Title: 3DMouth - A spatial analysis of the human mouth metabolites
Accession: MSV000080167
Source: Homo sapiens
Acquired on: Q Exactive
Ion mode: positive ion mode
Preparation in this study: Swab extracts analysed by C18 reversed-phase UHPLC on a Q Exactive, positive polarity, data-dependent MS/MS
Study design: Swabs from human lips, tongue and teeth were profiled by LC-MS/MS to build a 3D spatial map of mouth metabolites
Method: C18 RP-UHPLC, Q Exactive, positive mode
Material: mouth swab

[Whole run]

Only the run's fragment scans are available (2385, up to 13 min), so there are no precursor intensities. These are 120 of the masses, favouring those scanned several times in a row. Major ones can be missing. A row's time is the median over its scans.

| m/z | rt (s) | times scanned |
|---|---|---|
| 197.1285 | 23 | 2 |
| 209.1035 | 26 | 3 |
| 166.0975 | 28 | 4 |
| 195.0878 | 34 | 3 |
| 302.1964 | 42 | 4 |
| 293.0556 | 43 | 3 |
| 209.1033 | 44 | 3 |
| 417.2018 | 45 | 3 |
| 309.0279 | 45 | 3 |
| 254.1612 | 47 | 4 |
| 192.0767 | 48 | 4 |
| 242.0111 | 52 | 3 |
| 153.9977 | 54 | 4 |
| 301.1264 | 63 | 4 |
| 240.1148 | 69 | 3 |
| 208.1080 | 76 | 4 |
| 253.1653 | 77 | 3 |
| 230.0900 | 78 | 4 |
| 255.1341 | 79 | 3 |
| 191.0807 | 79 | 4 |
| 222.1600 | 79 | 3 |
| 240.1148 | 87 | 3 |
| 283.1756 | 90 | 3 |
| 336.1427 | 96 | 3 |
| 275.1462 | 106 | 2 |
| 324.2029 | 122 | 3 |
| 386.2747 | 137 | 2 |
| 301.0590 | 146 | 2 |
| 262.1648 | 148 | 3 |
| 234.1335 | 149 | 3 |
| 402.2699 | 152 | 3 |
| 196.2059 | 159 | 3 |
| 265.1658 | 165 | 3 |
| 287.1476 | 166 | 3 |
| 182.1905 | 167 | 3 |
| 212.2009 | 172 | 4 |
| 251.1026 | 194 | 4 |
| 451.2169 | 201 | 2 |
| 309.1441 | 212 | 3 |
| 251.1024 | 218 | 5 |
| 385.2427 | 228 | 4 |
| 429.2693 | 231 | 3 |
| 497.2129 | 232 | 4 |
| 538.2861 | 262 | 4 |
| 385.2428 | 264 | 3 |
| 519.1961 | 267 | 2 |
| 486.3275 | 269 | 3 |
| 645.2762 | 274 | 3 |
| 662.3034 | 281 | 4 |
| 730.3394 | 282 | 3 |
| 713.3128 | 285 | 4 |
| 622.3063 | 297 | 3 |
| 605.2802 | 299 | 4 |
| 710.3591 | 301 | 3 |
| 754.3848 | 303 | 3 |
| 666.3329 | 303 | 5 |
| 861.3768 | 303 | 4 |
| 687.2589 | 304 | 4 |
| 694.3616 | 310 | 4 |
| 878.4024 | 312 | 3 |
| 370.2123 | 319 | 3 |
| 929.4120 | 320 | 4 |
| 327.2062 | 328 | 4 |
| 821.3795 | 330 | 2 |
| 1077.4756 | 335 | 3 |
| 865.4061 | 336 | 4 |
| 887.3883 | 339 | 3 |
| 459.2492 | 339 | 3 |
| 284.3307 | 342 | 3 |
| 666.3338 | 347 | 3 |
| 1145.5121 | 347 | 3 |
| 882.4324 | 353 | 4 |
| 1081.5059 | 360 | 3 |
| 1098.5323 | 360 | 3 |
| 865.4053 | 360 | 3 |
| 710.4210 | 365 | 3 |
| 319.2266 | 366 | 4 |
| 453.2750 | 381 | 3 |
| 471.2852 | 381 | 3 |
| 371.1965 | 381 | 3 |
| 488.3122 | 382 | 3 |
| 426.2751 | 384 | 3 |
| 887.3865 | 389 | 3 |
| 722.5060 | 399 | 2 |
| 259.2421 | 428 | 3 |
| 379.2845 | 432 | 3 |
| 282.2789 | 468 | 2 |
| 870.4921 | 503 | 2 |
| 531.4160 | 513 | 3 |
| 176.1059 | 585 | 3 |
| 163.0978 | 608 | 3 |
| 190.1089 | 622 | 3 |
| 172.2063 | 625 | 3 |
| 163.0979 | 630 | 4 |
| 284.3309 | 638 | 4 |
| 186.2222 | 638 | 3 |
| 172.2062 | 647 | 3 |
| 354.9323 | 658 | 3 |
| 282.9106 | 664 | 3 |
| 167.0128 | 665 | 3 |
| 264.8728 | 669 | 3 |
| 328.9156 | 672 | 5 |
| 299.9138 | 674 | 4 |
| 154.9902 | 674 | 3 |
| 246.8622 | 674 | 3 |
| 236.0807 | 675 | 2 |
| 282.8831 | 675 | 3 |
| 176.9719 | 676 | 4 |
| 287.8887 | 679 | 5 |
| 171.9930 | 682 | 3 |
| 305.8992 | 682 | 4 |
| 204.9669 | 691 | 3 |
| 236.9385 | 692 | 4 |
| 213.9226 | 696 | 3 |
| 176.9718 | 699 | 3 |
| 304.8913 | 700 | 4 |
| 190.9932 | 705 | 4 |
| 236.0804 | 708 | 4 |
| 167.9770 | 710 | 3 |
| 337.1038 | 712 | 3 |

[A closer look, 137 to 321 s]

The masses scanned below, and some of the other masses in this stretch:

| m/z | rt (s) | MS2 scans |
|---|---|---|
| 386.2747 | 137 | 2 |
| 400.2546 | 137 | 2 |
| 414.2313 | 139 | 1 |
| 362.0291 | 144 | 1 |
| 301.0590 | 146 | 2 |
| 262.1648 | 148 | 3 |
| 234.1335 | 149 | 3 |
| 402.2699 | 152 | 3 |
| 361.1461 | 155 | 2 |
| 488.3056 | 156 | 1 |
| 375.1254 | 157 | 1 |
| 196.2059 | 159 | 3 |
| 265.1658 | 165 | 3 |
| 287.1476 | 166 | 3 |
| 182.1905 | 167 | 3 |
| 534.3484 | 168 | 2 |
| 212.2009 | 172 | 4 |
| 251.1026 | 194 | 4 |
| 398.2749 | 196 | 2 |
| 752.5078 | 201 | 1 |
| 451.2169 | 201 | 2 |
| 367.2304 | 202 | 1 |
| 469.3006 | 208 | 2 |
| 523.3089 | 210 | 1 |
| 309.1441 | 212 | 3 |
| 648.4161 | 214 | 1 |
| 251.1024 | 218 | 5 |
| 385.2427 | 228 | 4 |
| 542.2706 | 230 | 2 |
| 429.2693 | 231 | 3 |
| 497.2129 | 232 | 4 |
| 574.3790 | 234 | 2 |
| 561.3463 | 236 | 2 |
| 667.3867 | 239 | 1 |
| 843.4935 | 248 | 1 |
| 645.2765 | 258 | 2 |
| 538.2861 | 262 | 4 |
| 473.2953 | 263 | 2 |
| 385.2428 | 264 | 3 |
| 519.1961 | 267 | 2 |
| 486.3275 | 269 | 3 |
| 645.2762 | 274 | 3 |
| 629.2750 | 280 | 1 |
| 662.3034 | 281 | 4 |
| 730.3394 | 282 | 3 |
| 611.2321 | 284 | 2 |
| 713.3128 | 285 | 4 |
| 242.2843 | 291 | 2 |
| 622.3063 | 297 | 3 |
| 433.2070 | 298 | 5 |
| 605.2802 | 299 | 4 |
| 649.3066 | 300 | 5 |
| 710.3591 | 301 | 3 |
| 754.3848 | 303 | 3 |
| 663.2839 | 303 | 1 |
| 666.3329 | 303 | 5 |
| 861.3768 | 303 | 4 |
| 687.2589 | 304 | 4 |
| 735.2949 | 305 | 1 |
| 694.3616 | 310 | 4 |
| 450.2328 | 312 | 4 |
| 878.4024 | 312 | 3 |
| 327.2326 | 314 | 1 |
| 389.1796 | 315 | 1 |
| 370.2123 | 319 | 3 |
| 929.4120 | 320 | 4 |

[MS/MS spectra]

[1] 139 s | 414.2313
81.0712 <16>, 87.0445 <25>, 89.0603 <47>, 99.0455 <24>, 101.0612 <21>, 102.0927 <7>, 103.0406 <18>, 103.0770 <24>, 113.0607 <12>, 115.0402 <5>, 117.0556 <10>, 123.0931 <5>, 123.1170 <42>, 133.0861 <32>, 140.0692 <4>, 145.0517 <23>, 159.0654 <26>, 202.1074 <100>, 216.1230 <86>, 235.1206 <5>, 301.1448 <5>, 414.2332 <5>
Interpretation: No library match. Formula candidates: C21H36NO5S+ 0.64; C17H36NO10+ 0.10. The first would be C21H35NO5S as [M+H]+. If C21H36NO5S+: fragment formulas: 301.1448 C15H25O4S+, 216.1230 C10H18NO4+, 202.1074 C9H16NO4+, 159.0654 C7H11O4+, 123.1170 C9H15+, 117.0556 C5H9O3+, 115.0402 C5H7O3+, 113.0607 C6H9O2+, 103.0770 C5H11O2+, 103.0406 C4H7O3+, 102.0927 C5H12NO+, 101.0612 C5H9O2+, 99.0455 C5H7O2+, 87.0445 C4H7O2+, 81.0712 C6H9+.

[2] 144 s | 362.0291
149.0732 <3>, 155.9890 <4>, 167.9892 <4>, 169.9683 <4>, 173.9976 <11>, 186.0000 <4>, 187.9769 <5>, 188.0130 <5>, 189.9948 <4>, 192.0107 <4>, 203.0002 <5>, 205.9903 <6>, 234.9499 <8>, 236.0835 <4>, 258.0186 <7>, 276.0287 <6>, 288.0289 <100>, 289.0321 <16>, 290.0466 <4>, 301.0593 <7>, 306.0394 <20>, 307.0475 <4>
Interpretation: Reads as metal adduct ion.

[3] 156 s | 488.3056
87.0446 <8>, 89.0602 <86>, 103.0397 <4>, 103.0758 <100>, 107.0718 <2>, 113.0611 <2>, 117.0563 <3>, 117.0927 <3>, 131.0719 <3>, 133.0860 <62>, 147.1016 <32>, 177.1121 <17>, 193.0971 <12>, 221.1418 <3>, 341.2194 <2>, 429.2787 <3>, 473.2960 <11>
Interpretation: Tentative composition C21H46NO11+. This spectrum alone may not be enough to confirm it.
Peak assignments: 87.0446 C4H7O2+; 89.0602 C4H9O2+; 103.0397 C4H7O3+; 103.0758 C5H11O2+; 147.1016 C7H15O3+; 177.1121 C8H17O4+

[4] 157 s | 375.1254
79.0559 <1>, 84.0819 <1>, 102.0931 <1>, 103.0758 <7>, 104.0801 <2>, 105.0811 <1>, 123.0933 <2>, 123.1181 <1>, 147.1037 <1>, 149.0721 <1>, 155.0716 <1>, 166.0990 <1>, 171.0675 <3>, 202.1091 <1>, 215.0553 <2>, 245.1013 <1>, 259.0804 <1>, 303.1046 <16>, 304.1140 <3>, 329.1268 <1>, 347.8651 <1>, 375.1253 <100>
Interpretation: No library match. No confident formula. Low-mass fragments fit 123.1181 C9H15+, 123.0933 C7H11N2+, 84.0819 C5H10N+.

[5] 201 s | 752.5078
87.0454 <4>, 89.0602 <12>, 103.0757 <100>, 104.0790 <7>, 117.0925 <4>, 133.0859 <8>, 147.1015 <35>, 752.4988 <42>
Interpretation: Likely formula C34H70O16 ([M+NH4]+, ion C34H74NO16+). Class: Organooxygen compounds.
Structure candidates for C34H70O16 [M+NH4]+, most likely first: CCCOCCOCCOCCOCCOCCOCCOCCOCCOCCOCCOCCOCCOCCOCCOCCOC 0.13; COCCOCCOCCOCCOCCOCCOCCOCCOCCOCCOCCOCCOCCOCCOCCOC(C)C (in silico) 0.05; other 0.82
Peak assignments: 89.0602 C4H9O2+; 103.0757 C5H11O2+; 117.0925 C6H13O2+; 147.1015 C7H15O3+; 752.4988 precursor

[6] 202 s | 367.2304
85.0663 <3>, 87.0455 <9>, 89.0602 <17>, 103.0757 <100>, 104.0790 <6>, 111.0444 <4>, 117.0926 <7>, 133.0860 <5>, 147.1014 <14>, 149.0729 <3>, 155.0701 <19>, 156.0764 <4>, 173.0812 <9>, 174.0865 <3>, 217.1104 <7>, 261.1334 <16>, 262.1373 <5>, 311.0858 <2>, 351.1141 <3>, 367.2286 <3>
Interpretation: Tentative composition C17H35O8+. Another ion of the same compound would help confirm this.
Peak assignments: 87.0455 C4H7O2+; 89.0602 C4H9O2+; 103.0757 C5H11O2+; 117.0926 C6H13O2+; 147.1014 C7H15O3+; 173.0812 C8H13O4+

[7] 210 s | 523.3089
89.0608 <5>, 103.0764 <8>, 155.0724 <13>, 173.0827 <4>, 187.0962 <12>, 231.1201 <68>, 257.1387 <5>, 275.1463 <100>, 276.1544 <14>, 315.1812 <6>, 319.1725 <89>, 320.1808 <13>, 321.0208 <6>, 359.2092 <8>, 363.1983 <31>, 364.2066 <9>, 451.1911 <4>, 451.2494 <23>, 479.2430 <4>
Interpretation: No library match. Formula candidates: C29H47O6S+ 0.13. Low-mass fragments fit 89.0608 C4H9O2+.

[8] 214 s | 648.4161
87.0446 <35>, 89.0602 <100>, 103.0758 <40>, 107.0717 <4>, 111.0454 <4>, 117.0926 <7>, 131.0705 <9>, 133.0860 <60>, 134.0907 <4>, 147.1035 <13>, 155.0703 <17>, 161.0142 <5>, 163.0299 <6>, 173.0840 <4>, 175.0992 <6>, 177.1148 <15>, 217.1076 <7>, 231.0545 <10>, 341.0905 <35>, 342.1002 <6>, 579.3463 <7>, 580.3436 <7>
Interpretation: Likely formula C29H58O14 ([M+NH4]+, ion C29H62NO14+).
Structure candidates for C29H58O14 [M+NH4]+, most likely first: COC(=O)CCOCCOCCOCCOCCOCCOCCOCCOCCOCCOCCOCCOC(C)C 0.24; C=CCOCCOCCOCCOCCOCCOCCOCCOCCOCCOCCOCCOCCOCCO 0.20; CC(C)(C)OC(=O)CCOCCOCCOCCOCCOCCOCCOCCOCCOCCOCCOCCO 0.07; other 0.49
Peak assignments: 87.0446 C4H7O2+; 89.0602 C4H9O2+; 103.0758 C5H11O2+; 107.0717 C4H11O3+; 117.0926 C6H13O2+; 131.0705 C6H11O3+; 147.1035 C7H15O3+; 217.1076 C10H17O5+

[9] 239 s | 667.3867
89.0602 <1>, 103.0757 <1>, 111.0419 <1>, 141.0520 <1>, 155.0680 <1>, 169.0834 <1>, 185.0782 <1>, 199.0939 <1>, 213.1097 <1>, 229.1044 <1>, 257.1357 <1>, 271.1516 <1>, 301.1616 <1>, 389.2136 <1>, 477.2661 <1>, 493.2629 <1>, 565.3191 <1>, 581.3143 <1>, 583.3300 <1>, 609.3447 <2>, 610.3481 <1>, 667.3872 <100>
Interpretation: Tentative composition C30H60NaO14+.
Structure candidates for C30H60O14 [M+Na]+, most likely first: C=CCOCCOCCOCCOCCOCCOCCOCCOCCOCCOCCOCCOCCOCCOC 0.33; other 0.67
Peak assignments: 89.0602 C4H9O2+; 103.0757 C5H11O2+; 111.0419 C4H8NaO2+; 141.0520 C5H10NaO3+; 169.0834 C7H14NaO3+; 185.0782 C7H14NaO4+; 199.0939 C8H16NaO4+; 213.1097 C9H18NaO4+; 229.1044 C9H18NaO5+; 389.2136 C17H34NaO8+; 477.2661 C21H42NaO10+; 493.2629 C21H42NaO11+; 667.3872 precursor

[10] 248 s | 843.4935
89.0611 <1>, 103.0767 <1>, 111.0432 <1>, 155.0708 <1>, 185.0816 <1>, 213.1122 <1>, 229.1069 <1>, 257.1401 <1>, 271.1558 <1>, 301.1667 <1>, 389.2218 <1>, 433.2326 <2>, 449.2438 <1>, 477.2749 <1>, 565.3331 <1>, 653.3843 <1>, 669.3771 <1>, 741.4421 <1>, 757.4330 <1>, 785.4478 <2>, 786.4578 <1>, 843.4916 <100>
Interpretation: Tentative composition C38H76NaO18+. Another ion of the same compound would help confirm this.
Peak assignments: 89.0611 C4H9O2+; 103.0767 C5H11O2+; 185.0816 C9H13O4+; 257.1401 C13H21O5+; 271.1558 C14H23O5+; 301.1667 C15H25O6+; 843.4916 precursor

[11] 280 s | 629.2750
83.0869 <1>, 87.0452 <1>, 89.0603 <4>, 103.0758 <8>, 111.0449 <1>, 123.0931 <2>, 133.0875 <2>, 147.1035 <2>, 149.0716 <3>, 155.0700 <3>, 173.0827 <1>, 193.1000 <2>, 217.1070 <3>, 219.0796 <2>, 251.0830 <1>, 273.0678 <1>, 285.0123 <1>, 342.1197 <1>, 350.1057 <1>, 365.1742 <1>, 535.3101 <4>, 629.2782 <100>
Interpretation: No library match. No confident formula. Low-mass fragments fit 123.0931 C7H11N2+, 89.0603 C4H9O2+, 87.0452 C4H7O2+, 83.0869 C6H11+. Commonly read as 89.0603 (polyethylene glycol unit), though other structures fit.

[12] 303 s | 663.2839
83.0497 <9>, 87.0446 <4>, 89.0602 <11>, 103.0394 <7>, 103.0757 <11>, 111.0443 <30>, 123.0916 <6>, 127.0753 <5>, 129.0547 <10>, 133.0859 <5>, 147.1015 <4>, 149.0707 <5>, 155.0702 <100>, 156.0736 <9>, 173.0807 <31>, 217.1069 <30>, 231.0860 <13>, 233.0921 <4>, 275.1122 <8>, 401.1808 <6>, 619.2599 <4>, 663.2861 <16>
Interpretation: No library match. No confident formula. Low-mass fragments fit 89.0602 C4H9O2+.

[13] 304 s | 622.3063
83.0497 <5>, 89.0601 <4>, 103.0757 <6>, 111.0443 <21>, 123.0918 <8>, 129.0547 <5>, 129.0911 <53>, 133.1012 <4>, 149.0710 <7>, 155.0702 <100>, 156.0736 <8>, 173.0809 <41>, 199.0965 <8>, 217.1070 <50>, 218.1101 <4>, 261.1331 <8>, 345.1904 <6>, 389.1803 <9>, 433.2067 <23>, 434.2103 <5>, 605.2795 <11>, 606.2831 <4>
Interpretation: Likely formula C28H44O14 ([M+NH4]+, ion C28H48NO14+). Class: Carboxylic acids and derivatives. A better scan would help confirm this.
Peak assignments: 83.0497 C5H7O+; 89.0601 C4H9O2+; 103.0757 C5H11O2+; 111.0443 C6H7O2+; 129.0547 C6H9O3+; 129.0911 C7H13O2+; 173.0809 C8H13O4+; 199.0965 C10H15O4+; 217.1070 C10H17O5+; 261.1331 C12H21O6+; 345.1904 C17H29O7+; 389.1803 C18H29O9+; 433.2067 C20H33O10+; 605.2795 C28H45O14+

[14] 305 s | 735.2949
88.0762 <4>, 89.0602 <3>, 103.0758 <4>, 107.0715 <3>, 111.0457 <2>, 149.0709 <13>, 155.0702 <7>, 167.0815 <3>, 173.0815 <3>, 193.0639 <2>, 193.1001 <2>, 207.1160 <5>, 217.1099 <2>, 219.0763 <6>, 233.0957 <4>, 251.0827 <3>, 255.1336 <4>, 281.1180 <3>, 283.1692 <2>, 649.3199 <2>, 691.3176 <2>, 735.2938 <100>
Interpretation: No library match. No confident formula. Low-mass fragments fit 111.0457 C6H7O2+, 89.0602 C4H9O2+, 88.0762 C4H10NO+. Commonly read as 89.0602 (polyethylene glycol unit), though other structures fit.

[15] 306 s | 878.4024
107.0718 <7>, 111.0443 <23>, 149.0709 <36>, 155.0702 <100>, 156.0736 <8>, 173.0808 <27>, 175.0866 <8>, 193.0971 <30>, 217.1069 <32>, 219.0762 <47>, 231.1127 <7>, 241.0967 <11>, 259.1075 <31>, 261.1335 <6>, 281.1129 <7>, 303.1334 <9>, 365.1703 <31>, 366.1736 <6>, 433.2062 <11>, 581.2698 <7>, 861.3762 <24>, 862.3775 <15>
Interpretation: Tentative composition C41H60N5O16+.
Peak assignments: 107.0718 C4H11O3+; 111.0443 C6H7O2+; 149.0709 C8H9N2O+; 193.0971 C10H13N2O2+; 219.0762 C11H11N2O3+; 231.1127 C13H15N2O2+; 241.0967 C14H13N2O2+; 259.1075 C14H15N2O3+; 861.3762 C41H57N4O16+; 862.3775 C40H56N5O16+

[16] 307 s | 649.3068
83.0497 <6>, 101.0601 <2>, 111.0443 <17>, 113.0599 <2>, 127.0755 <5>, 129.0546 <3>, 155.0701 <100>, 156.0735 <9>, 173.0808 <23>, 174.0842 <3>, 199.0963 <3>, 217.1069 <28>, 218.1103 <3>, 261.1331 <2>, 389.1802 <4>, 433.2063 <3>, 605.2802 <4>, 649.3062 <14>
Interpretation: Tentative composition C30H49O15+.
Structure candidates for C30H48O15 [M+H]+, most likely first: O=C1CCCCC(=O)OCCOCCOC(=O)CCCCC(=O)OCCOCCOC(=O)CCCCC(=O)OCCOCCO1 (in silico) 0.22; other 0.78
Peak assignments: 83.0497 C5H7O+; 111.0443 C6H7O2+; 127.0755 C7H11O2+; 173.0808 C8H13O4+; 217.1069 C10H17O5+; 649.3062 precursor

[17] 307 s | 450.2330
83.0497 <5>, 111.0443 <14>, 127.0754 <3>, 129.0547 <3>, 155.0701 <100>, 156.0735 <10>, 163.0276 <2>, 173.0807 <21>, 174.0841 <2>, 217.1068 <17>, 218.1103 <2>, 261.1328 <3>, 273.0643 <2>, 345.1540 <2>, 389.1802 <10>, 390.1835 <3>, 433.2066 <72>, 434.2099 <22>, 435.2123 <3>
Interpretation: Likely 1,4,7,14,17,20-hexaoxacyclohexacosane-8,13,21,26-tetrone, O=C1CCCCC(=O)OCCOCCOC(=O)CCCCC(=O)OCCOCCO1 (C20H32O10, [M+NH4]+). Class: Carboxylic acids and derivatives.
Structure candidates for C20H32O10 [M+NH4]+, most likely first: 1,4,7,14,17,20-hexaoxacyclohexacosane-8,13,21,26-tetrone, O=C1CCCCC(=O)OCCOCCOC(=O)CCCCC(=O)OCCOCCO1 0.74; other 0.26
Peak assignments: 83.0497 C5H7O+; 111.0443 C6H7O2+; 173.0807 C8H13O4+; 217.1068 C10H17O5+; 389.1802 C18H29O9+; 433.2066 C20H33O10+

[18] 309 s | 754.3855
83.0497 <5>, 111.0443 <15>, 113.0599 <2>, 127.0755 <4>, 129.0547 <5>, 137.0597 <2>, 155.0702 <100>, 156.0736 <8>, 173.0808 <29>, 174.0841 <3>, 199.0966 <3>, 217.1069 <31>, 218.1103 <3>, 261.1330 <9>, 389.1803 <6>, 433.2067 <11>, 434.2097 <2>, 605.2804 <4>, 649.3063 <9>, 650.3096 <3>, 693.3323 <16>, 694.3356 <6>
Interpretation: Likely formula C34H56O17 ([M+NH4]+, ion C34H60NO17+).
Peak assignments: 83.0497 C5H7O+; 111.0443 C6H7O2+; 127.0755 C7H11O2+; 129.0547 C6H9O3+; 173.0808 C8H13O4+; 217.1069 C10H17O5+; 261.1330 C12H21O6+; 389.1803 C18H29O9+; 433.2067 C20H33O10+; 649.3063 C30H49O15+; 693.3323 C32H53O16+

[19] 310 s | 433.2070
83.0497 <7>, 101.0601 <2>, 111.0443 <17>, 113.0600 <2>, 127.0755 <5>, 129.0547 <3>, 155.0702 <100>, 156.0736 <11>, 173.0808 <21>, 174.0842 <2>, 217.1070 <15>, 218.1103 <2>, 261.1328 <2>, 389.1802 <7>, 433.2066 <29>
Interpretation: Tentatively 1,4,7,14,17,20-hexaoxacyclohexacosane-8,13,21,26-tetrone, O=C1CCCCC(=O)OCCOCCOC(=O)CCCCC(=O)OCCOCCO1 (C20H32O10, [M+H]+). Class: Carboxylic acids and derivatives.
Structure candidates for C20H32O10 [M+H]+, most likely first: 1,4,7,14,17,20-hexaoxacyclohexacosane-8,13,21,26-tetrone, O=C1CCCCC(=O)OCCOCCOC(=O)CCCCC(=O)OCCOCCO1 0.67; other 0.33
Peak assignments: 83.0497 C5H7O+; 111.0443 C6H7O2+; 127.0755 C7H11O2+; 173.0808 C8H13O4+; 217.1070 C10H17O5+; 389.1802 C18H29O9+; 433.2066 precursor

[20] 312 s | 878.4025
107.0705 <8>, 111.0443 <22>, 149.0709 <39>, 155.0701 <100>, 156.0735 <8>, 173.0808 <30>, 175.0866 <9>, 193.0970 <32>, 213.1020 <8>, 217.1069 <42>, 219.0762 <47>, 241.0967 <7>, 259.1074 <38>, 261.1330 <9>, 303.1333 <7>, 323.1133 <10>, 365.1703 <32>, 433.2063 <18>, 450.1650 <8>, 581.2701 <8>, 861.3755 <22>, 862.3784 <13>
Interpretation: Tentative composition C41H60N5O16+.
Peak assignments: 107.0705 C4H11O3+; 111.0443 C6H7O2+; 149.0709 C8H9N2O+; 193.0970 C10H13N2O2+; 213.1020 C13H13N2O+; 219.0762 C11H11N2O3+; 241.0967 C14H13N2O2+; 259.1074 C14H15N2O3+; 861.3755 C41H57N4O16+; 862.3784 C40H56N5O16+

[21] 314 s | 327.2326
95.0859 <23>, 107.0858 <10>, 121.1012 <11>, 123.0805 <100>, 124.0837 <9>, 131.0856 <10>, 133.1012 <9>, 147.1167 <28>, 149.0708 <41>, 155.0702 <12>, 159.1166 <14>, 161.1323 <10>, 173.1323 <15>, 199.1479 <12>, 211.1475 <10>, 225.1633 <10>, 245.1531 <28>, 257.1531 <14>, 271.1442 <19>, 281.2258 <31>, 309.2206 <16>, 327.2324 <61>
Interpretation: Tentative composition C22H31O2+.
Peak assignments: 95.0859 C7H11+; 107.0858 C8H11+; 121.1012 C9H13+; 123.0805 C8H11O+; 131.0856 C10H11+; 147.1167 C11H15+; 159.1166 C12H15+; 161.1323 C12H17+; 173.1323 C13H17+; 199.1479 C15H19+; 211.1475 C16H19+; 225.1633 C17H21+; 245.1531 C16H21O2+; 257.1531 C17H21O2+; 281.2258 C21H29+; 309.2206 C22H29O+; 327.2324 precursor

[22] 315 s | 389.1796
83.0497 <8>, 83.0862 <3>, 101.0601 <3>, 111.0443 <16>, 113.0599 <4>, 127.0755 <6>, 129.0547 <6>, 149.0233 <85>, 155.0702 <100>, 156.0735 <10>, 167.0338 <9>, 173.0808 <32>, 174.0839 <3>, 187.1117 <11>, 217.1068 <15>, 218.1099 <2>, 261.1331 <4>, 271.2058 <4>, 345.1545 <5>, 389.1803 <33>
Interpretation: Tentatively 1,4,7,14,17-pentaoxacyclotricosane-8,13,18,23-tetrone, O=C1CCCCC(=O)OCCOC(=O)CCCCC(=O)OCCOCCO1 (C18H28O9, [M+H]+).
Structure candidates for C18H28O9 [M+H]+, most likely first: 1,4,7,14,17-pentaoxacyclotricosane-8,13,18,23-tetrone, O=C1CCCCC(=O)OCCOC(=O)CCCCC(=O)OCCOCCO1 0.65; other 0.35
Peak assignments: 83.0497 C5H7O+; 111.0443 C6H7O2+; 113.0599 C6H9O2+; 127.0755 C7H11O2+; 129.0547 C6H9O3+; 149.0233 C8H5O3+; 167.0338 C8H7O4+; 173.0808 C8H13O4+; 187.1117 C13H15O+; 217.1068 C10H17O5+; 345.1545 C16H25O8+; 389.1803 precursor

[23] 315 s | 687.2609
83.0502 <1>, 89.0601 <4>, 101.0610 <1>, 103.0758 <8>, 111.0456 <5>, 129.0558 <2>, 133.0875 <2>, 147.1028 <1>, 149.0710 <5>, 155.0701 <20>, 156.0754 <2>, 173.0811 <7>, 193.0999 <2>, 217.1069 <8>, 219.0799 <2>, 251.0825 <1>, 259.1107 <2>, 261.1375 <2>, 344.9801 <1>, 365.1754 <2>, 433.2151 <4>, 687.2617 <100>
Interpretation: Likely formula C30H48O15 ([M+K]+, ion C30H48KO15+). Class: Carboxylic acids and derivatives. Another ion of the same compound would help confirm this.
Peak assignments: 83.0502 C5H7O+; 89.0601 C4H9O2+; 101.0610 C5H9O2+; 103.0758 C5H11O2+; 111.0456 C6H7O2+; 129.0558 C6H9O3+; 147.1028 C7H15O3+; 173.0811 C8H13O4+; 217.1069 C10H17O5+; 251.0825 C15H16KO+; 687.2617 precursor

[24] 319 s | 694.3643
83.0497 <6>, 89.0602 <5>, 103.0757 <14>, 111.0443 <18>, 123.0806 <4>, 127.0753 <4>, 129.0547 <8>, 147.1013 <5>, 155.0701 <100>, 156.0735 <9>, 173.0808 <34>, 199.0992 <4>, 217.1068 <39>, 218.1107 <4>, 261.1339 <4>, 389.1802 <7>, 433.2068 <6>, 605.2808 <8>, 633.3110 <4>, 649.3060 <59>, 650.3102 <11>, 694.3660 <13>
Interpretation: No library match. Formula candidates: C32H56NO15+ 0.20. Neutral losses: C2H7N to 649.3060.

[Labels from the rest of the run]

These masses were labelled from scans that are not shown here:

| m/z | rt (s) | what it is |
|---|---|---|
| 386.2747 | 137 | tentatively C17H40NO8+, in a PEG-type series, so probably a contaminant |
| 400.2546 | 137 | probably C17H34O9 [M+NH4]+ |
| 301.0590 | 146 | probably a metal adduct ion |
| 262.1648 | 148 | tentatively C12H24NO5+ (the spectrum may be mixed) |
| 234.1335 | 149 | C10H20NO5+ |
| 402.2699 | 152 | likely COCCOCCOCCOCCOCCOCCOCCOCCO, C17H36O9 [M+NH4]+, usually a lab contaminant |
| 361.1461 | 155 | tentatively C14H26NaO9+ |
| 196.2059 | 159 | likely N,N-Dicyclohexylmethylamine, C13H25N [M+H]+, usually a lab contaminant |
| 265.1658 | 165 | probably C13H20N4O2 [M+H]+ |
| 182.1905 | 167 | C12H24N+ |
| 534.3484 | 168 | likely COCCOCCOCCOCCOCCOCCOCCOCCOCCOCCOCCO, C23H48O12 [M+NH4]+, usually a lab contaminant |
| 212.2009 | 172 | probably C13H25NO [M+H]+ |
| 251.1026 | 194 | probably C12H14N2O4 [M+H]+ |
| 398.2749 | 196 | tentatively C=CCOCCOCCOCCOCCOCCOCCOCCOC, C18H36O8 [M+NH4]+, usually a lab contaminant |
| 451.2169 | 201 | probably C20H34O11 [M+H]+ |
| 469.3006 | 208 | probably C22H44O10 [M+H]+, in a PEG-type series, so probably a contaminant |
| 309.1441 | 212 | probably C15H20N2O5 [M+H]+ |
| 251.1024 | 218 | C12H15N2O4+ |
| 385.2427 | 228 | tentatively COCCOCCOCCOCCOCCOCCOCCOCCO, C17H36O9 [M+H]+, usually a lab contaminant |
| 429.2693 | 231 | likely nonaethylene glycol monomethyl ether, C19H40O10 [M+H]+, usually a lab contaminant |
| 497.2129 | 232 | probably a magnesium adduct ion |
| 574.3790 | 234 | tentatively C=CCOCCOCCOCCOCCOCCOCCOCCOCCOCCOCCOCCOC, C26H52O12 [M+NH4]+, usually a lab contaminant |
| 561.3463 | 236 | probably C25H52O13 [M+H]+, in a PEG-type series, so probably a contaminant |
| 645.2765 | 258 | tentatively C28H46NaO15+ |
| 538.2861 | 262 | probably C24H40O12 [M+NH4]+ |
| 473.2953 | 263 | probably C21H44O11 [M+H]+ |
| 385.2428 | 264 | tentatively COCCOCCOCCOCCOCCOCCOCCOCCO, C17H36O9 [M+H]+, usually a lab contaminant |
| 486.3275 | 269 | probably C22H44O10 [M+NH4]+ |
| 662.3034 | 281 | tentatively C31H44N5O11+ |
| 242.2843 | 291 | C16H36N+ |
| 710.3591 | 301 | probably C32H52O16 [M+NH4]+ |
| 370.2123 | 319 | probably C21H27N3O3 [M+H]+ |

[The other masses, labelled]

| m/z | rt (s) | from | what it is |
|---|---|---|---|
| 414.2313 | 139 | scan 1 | no label |
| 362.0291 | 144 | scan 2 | probably a metal adduct ion |
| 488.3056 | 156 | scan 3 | tentatively C21H46NO11+ |
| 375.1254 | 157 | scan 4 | no label |
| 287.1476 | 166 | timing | probably [M+Na]+ of the molecule that gives 265.1658 (C13H20N4O2) |
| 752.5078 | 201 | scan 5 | probably C34H70O16 [M+NH4]+ |
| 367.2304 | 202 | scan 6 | tentatively C17H35O8+ |
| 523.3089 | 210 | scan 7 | no label |
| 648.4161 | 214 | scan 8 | probably C29H58O14 [M+NH4]+ |
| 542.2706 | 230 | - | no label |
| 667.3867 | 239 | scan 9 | tentatively C30H60NaO14+, in a PEG-type series, so probably a contaminant |
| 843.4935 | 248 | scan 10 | tentatively C38H76NaO18+, in a PEG-type series, so probably a contaminant |
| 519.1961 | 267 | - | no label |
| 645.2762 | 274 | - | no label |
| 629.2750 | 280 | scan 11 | no label |
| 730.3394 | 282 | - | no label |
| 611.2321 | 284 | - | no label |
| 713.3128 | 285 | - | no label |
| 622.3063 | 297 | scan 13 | probably C28H44O14 [M+NH4]+ |
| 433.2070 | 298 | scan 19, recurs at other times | tentatively 1,4,7,14,17,20-hexaoxacyclohexacosane-8,13,21,26-tetrone, C20H32O10 [M+H]+, usually a lab contaminant (perhaps background, or a peak's tail) |
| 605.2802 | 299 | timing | probably [M+H]+ of the molecule that gives 622.3063 (C28H44O14) |
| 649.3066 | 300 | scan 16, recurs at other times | tentatively C30H49O15+ (perhaps background, or a peak's tail) |
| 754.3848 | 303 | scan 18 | probably C34H56O17 [M+NH4]+ |
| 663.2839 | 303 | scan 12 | no label |
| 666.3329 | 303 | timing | probably [M+NH4]+ of the molecule that gives 687.2589 (C30H48O15) |
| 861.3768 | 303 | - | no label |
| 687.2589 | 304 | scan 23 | probably C30H48O15 [M+K]+ |
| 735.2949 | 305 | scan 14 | no label |
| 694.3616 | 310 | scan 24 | no label |
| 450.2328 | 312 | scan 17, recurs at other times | likely 1,4,7,14,17,20-hexaoxacyclohexacosane-8,13,21,26-tetrone, C20H32O10 [M+NH4]+, usually a lab contaminant (perhaps background, or a peak's tail) |
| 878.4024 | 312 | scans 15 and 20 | tentatively C41H60N5O16+ |
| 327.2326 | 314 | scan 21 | tentatively C22H31O2+ |
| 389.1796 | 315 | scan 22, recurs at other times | tentatively 1,4,7,14,17-pentaoxacyclotricosane-8,13,18,23-tetrone, C18H28O9 [M+H]+, usually a lab contaminant (perhaps background, or a peak's tail) |
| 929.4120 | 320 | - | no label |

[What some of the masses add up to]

- At 165 s, 2 masses probably come from one molecule, C13H20N4O2: 265.1658 [M+H]+ and 287.1476 [M+Na]+.
- At 297 s, 2 masses probably come from one molecule, C28H44O14: 622.3063 [M+NH4]+ and 605.2802 [M+H]+.
- At 304 s, 2 masses probably come from one molecule, C30H48O15: 687.2589 [M+K]+ and 666.3329 [M+NH4]+.